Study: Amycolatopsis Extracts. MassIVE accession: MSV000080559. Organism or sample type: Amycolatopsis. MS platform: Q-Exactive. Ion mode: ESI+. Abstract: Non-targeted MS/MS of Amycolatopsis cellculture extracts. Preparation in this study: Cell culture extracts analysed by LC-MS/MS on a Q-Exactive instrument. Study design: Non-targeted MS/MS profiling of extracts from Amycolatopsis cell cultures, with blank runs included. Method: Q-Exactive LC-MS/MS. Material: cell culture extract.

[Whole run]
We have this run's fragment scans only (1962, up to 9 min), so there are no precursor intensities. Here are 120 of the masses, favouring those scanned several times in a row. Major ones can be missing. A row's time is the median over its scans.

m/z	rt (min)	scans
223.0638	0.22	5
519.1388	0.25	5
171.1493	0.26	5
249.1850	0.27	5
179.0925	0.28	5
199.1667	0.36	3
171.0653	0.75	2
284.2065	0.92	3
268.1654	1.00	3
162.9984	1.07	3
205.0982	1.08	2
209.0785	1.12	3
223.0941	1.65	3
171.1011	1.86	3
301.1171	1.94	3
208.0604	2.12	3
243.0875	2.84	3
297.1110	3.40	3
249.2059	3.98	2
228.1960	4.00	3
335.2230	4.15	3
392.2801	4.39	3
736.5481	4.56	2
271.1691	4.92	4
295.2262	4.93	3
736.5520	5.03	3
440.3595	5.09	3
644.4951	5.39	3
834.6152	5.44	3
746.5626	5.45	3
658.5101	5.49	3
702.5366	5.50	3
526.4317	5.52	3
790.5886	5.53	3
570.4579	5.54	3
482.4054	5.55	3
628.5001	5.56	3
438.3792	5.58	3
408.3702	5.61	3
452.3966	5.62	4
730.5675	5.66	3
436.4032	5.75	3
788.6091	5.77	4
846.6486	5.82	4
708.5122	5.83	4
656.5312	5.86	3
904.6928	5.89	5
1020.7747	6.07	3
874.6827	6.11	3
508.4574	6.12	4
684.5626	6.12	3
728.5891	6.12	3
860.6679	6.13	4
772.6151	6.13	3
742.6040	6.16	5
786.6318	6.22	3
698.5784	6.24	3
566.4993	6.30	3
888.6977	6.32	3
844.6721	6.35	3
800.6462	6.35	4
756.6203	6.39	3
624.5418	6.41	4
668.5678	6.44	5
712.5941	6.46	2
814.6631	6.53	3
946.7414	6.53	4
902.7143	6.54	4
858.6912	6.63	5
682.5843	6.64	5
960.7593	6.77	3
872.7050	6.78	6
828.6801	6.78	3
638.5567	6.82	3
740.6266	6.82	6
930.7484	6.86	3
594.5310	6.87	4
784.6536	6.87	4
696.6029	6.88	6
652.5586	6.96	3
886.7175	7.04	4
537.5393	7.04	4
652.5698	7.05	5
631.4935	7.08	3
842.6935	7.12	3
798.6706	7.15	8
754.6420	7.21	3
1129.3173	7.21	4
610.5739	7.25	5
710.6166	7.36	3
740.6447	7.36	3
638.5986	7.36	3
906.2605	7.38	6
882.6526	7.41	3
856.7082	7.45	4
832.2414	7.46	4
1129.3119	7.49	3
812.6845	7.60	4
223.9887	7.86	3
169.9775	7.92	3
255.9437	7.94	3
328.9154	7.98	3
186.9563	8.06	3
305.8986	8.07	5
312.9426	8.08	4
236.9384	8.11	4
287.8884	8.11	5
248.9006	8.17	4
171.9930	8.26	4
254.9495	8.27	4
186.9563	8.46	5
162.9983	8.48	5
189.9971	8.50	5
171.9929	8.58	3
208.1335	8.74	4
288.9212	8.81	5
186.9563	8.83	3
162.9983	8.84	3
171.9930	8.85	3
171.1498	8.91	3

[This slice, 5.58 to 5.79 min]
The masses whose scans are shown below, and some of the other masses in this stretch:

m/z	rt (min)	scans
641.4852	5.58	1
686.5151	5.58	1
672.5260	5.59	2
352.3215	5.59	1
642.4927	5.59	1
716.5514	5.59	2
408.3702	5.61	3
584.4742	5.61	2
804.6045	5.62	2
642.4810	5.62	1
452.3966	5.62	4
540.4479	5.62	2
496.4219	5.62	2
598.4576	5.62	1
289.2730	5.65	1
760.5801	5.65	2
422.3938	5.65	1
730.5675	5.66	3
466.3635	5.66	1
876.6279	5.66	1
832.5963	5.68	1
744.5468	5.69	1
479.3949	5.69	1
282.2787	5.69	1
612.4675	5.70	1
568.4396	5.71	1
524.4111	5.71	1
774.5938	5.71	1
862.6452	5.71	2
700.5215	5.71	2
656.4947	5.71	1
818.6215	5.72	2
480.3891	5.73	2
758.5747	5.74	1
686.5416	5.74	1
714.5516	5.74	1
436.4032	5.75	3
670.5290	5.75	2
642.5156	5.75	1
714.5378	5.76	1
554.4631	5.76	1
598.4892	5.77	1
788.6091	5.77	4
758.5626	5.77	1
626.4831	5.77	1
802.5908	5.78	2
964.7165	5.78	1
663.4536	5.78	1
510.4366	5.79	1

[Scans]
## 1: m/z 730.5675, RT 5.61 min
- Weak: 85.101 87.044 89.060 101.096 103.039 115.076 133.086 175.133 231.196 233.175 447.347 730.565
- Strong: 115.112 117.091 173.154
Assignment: [M+NH4]+ of C37H76O12; a weak lead is CCCCCCCCCCCCCCCOCCOCCOCCOCCOCCOCCOCCOCCOCCOCCOCCO or something close to it. Likely class: Organooxygen compounds. This scan alone may not settle the call.
Structure candidates for C37H76O12 [M+NH4]+, most likely first:
- CCCCCCCCCCCCCCCOCCOCCOCCOCCOCCOCCOCCOCCOCCOCCOCCO 33%
- something else 67%

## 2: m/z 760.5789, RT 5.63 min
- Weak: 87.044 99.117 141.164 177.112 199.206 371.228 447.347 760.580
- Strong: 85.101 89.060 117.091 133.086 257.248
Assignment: Fragments: 257.248 C16H33O2+, 133.086 C6H13O3+, 89.060 C4H9O2+, 85.101 C6H13+. [M+NH4]+ of C38H78O13; a weak lead is CCCCCCCCCCCCCCOCCOCCOCCOCCOCCOCCOCCOCCOCCOCCOCCOCCO or something close to it. Likely class: Organooxygen compounds.

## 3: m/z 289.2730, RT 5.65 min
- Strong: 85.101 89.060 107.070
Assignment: Fragment formulas: 107.070 C4H11O3+, 85.101 C6H13+. Ion C17H37O3+, likely [M+H]+ of C17H36O3; structure open.

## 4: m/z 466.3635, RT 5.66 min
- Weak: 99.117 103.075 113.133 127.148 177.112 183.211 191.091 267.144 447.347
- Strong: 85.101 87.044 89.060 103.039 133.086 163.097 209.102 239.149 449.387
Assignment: Low-mass fragments fit 103.039 C4H7O3+, 99.117 C7H15+, 89.060 C4H9O2+, 87.044 C4H7O2+, 85.101 C6H13+.

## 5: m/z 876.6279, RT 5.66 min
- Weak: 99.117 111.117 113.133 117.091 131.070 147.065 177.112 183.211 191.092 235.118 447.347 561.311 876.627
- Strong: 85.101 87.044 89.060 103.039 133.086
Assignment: Assigned product ions: 103.039 C4H7O3+, 89.060 C4H9O2+, 85.101 C6H13+. Tentative composition C43H90NO16+.
Structure candidates for C43H86O16 [M+NH4]+, most likely first:
- CCCCCCCCCCCCCCCOCCOCCOCCOCCOCCOCCOCCOCCOCCOCCOCCOCCOCCOCC(=O)O (in silico) 9%
- CCCCCCCCCCCCCCCOC(=O)COCCOCCOCCOCCOCCOCCOCCOCCOCCOCCOCCOCCOCCO (in silico) 3%
- something else 88%

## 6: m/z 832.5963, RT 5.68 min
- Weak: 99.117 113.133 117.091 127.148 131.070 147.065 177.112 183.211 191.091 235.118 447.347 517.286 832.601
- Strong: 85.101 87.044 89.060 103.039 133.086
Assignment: Fragment formulas: 103.039 C4H7O3+, 89.060 C4H9O2+, 85.101 C6H13+. Ion C41H86NO15+, likely [M+NH4]+ of C41H82O15; structure open.

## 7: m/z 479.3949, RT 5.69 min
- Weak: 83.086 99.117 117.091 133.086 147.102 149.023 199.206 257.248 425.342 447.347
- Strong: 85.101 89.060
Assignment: Fragments: 257.248 C16H33O2+, 117.091 C6H13O2+, 85.101 C6H13+. Tentative composition C26H55O7+.

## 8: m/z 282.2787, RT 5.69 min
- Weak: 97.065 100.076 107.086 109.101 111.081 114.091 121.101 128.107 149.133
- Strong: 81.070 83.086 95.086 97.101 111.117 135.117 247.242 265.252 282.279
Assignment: Assigned product ions: 97.101 C7H13+, 83.086 C6H11+. FA 18:1 amide, C18H35NO, [M+H]+ (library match). (fatty acid amide)

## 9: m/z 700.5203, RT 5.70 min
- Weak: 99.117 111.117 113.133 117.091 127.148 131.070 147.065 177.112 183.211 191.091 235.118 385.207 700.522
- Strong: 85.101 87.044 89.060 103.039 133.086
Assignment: Ion C35H74NO12+, likely [M+NH4]+ of C35H70O12; structure open.
Structure candidates for C35H70O12 [M+NH4]+, most likely first:
- CCCCCCCCCCCCCOCC(C)OCC(C)OCCOCCOCCOCCOCCOCCOCCOCC(=O)O (in silico) 12%
- something else 88%

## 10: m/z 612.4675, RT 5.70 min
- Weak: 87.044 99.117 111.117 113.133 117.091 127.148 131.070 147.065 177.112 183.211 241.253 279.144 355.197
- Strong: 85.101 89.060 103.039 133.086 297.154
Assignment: Ion C31H66NO10+, likely [M+NH4]+ of C31H62O10; structure open. Likely class: Carboxylic acids and derivatives.

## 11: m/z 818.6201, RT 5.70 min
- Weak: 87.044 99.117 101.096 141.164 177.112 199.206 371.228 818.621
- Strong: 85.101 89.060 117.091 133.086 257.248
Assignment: Ion C41H88NO14+, likely [M+NH4]+ of C41H84O14; structure open. Likely class: Organooxygen compounds.
Structure candidates for C41H84O14 [M+NH4]+, most likely first:
- CCCCCCCCCCOCC(C)OCC(C)OCC(C)OCC(C)OCC(C)OCCOCCOCCOCCOCCOCCOCCOCCO (in silico) 21%
- something else 79%

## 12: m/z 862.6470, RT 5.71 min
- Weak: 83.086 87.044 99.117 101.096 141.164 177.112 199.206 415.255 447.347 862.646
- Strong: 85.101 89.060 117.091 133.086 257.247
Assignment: Assigned ions: 89.060 C4H9O2+, 85.101 C6H13+. Ion C43H92NO15+, likely [M+NH4]+ of C43H88O15; structure open. Likely class: Organooxygen compounds.
Structure candidates for C43H88O15 [M+NH4]+, most likely first:
- CCCCCCCCCCOCC(C)OCC(C)OCC(C)OCC(C)OCC(C)OCCOCCOCCOCCOCCOCCOCCOCCOCCO (in silico) 22%
- something else 78%

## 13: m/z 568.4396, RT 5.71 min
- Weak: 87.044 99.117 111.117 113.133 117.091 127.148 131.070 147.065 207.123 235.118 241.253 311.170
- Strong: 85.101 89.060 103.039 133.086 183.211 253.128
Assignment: Formula candidates: C29H62NO9+, score 0.32. Low-mass fragments fit 113.133 C8H17+, 103.039 C4H7O3+, 99.117 C7H15+, 89.060 C4H9O2+, 85.101 C6H13+.

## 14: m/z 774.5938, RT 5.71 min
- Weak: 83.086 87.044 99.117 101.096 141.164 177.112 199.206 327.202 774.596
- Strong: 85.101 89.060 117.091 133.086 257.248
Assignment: Ion C39H84NO13+, likely [M+NH4]+ of C39H80O13; structure open.
Structure candidates for C39H80O13 [M+NH4]+, most likely first:
- CCCCCCCCCCOCC(C)OCC(C)OCC(C)OCC(C)OCC(C)OCCOCCOCCOCCOCCOCCOCCO (in silico) 22%
- something else 78%

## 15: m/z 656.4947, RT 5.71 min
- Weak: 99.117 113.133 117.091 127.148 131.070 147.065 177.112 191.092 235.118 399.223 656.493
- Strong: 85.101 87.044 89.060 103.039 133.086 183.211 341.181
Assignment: [M+NH4]+ of C33H66O11; a weak lead is CCCCCCCCCCCCCCCOCCOCCOCCOCCOCCOCCOCCOCCOCC(=O)O or something close to it. Likely class: Carboxylic acids and derivatives.
Structure candidates for C33H66O11 [M+NH4]+, most likely first:
- CCCCCCCCCCCCCCCOCCOCCOCCOCCOCCOCCOCCOCCOCC(=O)O 35%
- something else 65%

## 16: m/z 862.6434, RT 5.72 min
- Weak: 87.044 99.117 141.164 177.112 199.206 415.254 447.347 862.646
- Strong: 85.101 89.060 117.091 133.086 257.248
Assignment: Ion C43H92NO15+, likely [M+NH4]+ of C43H88O15; structure open. Likely class: Organooxygen compounds.
Structure candidates for C43H88O15 [M+NH4]+, most likely first:
- CCCCCCCCCCOCC(C)OCC(C)OCC(C)OCC(C)OCC(C)OCCOCCOCCOCCOCCOCCOCCOCCOCCO (in silico) 22%
- something else 78%

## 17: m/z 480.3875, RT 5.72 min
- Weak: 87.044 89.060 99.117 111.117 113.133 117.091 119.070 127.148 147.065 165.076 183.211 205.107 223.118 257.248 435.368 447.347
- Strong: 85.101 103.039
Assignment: Ion C25H54NO7+, likely [M+NH4]+ of C25H50O7; structure open.

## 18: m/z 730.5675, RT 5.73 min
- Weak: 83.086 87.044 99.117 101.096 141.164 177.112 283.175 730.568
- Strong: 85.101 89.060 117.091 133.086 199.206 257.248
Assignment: Tentative composition C37H80NO12+. This spectrum alone may not be enough to confirm it.
Structure candidates for C37H76O12 [M+NH4]+, most likely first:
- CCCCCCCCCCCCCCCOCCOCCOCCOCCOCCOCCOCCOCCOCCOCCOCCO 22%
- something else 78%

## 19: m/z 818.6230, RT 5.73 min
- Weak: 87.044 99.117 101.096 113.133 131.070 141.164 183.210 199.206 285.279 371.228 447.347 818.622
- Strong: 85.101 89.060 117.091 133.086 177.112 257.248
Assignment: Fragments: 257.248 C16H33O2+, 177.112 C8H17O4+, 133.086 C6H13O3+, 117.091 C6H13O2+, 89.060 C4H9O2+, 85.101 C6H13+. Ion C41H88NO14+, likely [M+NH4]+ of C41H84O14; structure open.
Structure candidates for C41H84O14 [M+NH4]+, most likely first:
- CCCCCCCCCCCCCCCOCCOCCOCCOCCOCCOCCOCCOCCOCCOCCOCCOCCOCCO 50%
- something else 50%

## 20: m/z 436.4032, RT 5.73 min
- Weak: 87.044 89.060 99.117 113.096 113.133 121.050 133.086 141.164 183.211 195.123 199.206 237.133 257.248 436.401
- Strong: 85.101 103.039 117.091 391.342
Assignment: Ion C24H54NO5+, likely [M+NH4]+ of C24H50O5; structure open. This scan alone may not settle the call.
Structure candidates for C24H50O5 [M+NH4]+, most likely first:
- 2-[2-[2-(2-hexadecoxyethoxy)ethoxy]ethoxy]ethanol, CCCCCCCCCCCCCCCCOCCOCCOCCOCCO 32%
- something else 68%

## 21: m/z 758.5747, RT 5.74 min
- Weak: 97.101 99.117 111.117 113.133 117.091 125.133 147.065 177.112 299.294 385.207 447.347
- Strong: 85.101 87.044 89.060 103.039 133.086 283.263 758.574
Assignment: Formula candidates: C42H80NO10+, score 0.23. Low-mass fragments fit 111.117 C8H15+, 103.039 C4H7O3+, 89.060 C4H9O2+, 87.044 C4H7O2+, 85.101 C6H13+.

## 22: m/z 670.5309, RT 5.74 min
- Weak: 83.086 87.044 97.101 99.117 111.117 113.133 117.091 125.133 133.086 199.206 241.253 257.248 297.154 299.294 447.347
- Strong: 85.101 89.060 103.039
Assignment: Low-mass fragments fit 111.117 C8H15+, 103.039 C4H7O3+, 99.117 C7H15+, 89.060 C4H9O2+, 85.101 C6H13+.

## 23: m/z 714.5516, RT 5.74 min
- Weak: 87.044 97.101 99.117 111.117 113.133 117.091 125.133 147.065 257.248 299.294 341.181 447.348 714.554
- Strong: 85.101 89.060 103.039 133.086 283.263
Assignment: Formula candidates: C40H76NO9+, score 0.58. Top candidate: [M+H]+ of C40H75NO9. Under C40H76NO9+: peaks explained: 283.263 C18H35O2+, 103.039 C4H7O3+, 85.101 C6H13+.

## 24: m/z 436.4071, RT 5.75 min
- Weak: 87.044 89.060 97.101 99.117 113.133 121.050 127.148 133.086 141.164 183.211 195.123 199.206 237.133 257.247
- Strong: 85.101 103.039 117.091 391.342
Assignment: Low-mass fragments fit 103.039 C4H7O3+, 99.117 C7H15+, 89.060 C4H9O2+, 87.044 C4H7O2+, 85.101 C6H13+.

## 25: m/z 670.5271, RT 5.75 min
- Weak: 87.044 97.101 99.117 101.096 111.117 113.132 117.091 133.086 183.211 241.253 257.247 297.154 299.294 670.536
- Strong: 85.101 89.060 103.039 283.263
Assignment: Formula candidates: C38H72NO8+, score 0.49. Low-mass fragments fit 111.117 C8H15+, 103.039 C4H7O3+, 99.117 C7H15+, 89.060 C4H9O2+, 85.101 C6H13+.

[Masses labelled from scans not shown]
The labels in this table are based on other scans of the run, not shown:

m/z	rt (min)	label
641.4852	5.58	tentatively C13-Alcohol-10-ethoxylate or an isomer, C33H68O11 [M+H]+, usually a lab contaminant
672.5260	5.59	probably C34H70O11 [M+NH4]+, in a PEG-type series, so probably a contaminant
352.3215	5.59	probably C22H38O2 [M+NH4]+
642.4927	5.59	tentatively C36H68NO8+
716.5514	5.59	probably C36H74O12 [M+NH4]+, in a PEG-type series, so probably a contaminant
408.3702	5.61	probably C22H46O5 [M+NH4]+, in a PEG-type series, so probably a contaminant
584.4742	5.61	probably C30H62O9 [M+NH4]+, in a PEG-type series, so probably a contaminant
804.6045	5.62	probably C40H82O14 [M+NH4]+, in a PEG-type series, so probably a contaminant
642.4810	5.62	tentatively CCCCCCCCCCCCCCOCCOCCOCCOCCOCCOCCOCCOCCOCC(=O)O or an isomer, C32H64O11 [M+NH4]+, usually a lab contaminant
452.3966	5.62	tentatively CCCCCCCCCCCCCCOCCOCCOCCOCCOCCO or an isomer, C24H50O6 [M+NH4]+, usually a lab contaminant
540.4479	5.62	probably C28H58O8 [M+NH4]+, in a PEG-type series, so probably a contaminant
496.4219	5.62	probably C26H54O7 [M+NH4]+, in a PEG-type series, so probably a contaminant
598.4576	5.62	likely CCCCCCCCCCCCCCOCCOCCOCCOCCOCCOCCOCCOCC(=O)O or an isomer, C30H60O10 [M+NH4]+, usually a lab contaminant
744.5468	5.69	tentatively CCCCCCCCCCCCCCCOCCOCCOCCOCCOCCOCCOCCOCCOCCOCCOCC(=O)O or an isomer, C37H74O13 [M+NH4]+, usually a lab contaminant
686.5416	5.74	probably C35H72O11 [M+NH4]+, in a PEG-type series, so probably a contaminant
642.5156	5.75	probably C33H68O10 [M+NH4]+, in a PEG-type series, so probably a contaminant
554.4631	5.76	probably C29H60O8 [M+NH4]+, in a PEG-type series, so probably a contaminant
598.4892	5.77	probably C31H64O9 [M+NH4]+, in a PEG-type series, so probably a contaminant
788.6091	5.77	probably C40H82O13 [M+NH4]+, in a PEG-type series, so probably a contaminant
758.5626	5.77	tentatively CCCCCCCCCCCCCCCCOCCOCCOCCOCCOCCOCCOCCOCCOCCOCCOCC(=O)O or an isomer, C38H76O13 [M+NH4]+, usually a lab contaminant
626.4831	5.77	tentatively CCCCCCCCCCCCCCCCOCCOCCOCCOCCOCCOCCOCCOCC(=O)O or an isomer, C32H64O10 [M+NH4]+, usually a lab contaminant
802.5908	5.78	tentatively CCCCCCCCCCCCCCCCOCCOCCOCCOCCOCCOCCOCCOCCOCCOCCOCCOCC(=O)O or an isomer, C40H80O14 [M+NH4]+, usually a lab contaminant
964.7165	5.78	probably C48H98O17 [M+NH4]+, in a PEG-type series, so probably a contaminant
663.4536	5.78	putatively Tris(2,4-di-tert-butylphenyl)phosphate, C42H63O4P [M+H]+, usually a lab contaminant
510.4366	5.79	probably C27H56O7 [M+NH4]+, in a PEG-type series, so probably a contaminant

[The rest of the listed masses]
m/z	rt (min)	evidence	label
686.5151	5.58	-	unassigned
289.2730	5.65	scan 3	probably C17H36O3 [M+H]+, in a PEG-type series, so probably a contaminant
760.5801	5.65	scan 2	tentatively CCCCCCCCCCCCCCOCCOCCOCCOCCOCCOCCOCCOCCOCCOCCOCCOCCO or an isomer, C38H78O13 [M+NH4]+, usually a lab contaminant
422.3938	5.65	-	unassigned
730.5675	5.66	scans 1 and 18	tentatively CCCCCCCCCCCCCCCOCCOCCOCCOCCOCCOCCOCCOCCOCCOCCOCCO or an isomer, C37H76O12 [M+NH4]+, usually a lab contaminant
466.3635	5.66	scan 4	unassigned
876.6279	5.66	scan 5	tentatively C43H90NO16+
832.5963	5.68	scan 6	probably C41H82O15 [M+NH4]+
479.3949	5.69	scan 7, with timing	probably [M+H]+ of the molecule that gives 496.4219 (C26H54O7), in a PEG-type series, so probably a contaminant
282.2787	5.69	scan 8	putatively FA 18:1 amide, C18H35NO [M+H]+, usually a lab contaminant
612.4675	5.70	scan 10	probably C31H62O10 [M+NH4]+, in a PEG-type series, so probably a contaminant
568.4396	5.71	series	likely an ethoxylated polymer, in a series 44.026 Da apart in neutral mass
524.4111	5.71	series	likely an ethoxylated polymer, in a series 44.026 Da apart in neutral mass
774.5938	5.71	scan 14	probably C39H80O13 [M+NH4]+, in a PEG-type series, so probably a contaminant
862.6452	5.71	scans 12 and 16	probably C43H88O15 [M+NH4]+, in a PEG-type series, so probably a contaminant
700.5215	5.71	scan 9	probably C35H70O12 [M+NH4]+, in a PEG-type series, so probably a contaminant
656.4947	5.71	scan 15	tentatively CCCCCCCCCCCCCCCOCCOCCOCCOCCOCCOCCOCCOCCOCC(=O)O or an isomer, C33H66O11 [M+NH4]+, usually a lab contaminant
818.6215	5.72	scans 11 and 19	probably C41H84O14 [M+NH4]+, in a PEG-type series, so probably a contaminant
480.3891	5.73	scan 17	probably C25H50O7 [M+NH4]+
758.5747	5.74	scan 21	unassigned
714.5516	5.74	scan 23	unassigned
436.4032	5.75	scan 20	probably C24H50O5 [M+NH4]+
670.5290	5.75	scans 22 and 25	unassigned
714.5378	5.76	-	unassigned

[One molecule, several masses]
- At 5.62 min, 2 masses probably come from one molecule, C26H54O7, in a PEG-type series, so probably a contaminant: 496.4219 [M+NH4]+ and 479.3949 [M+H]+.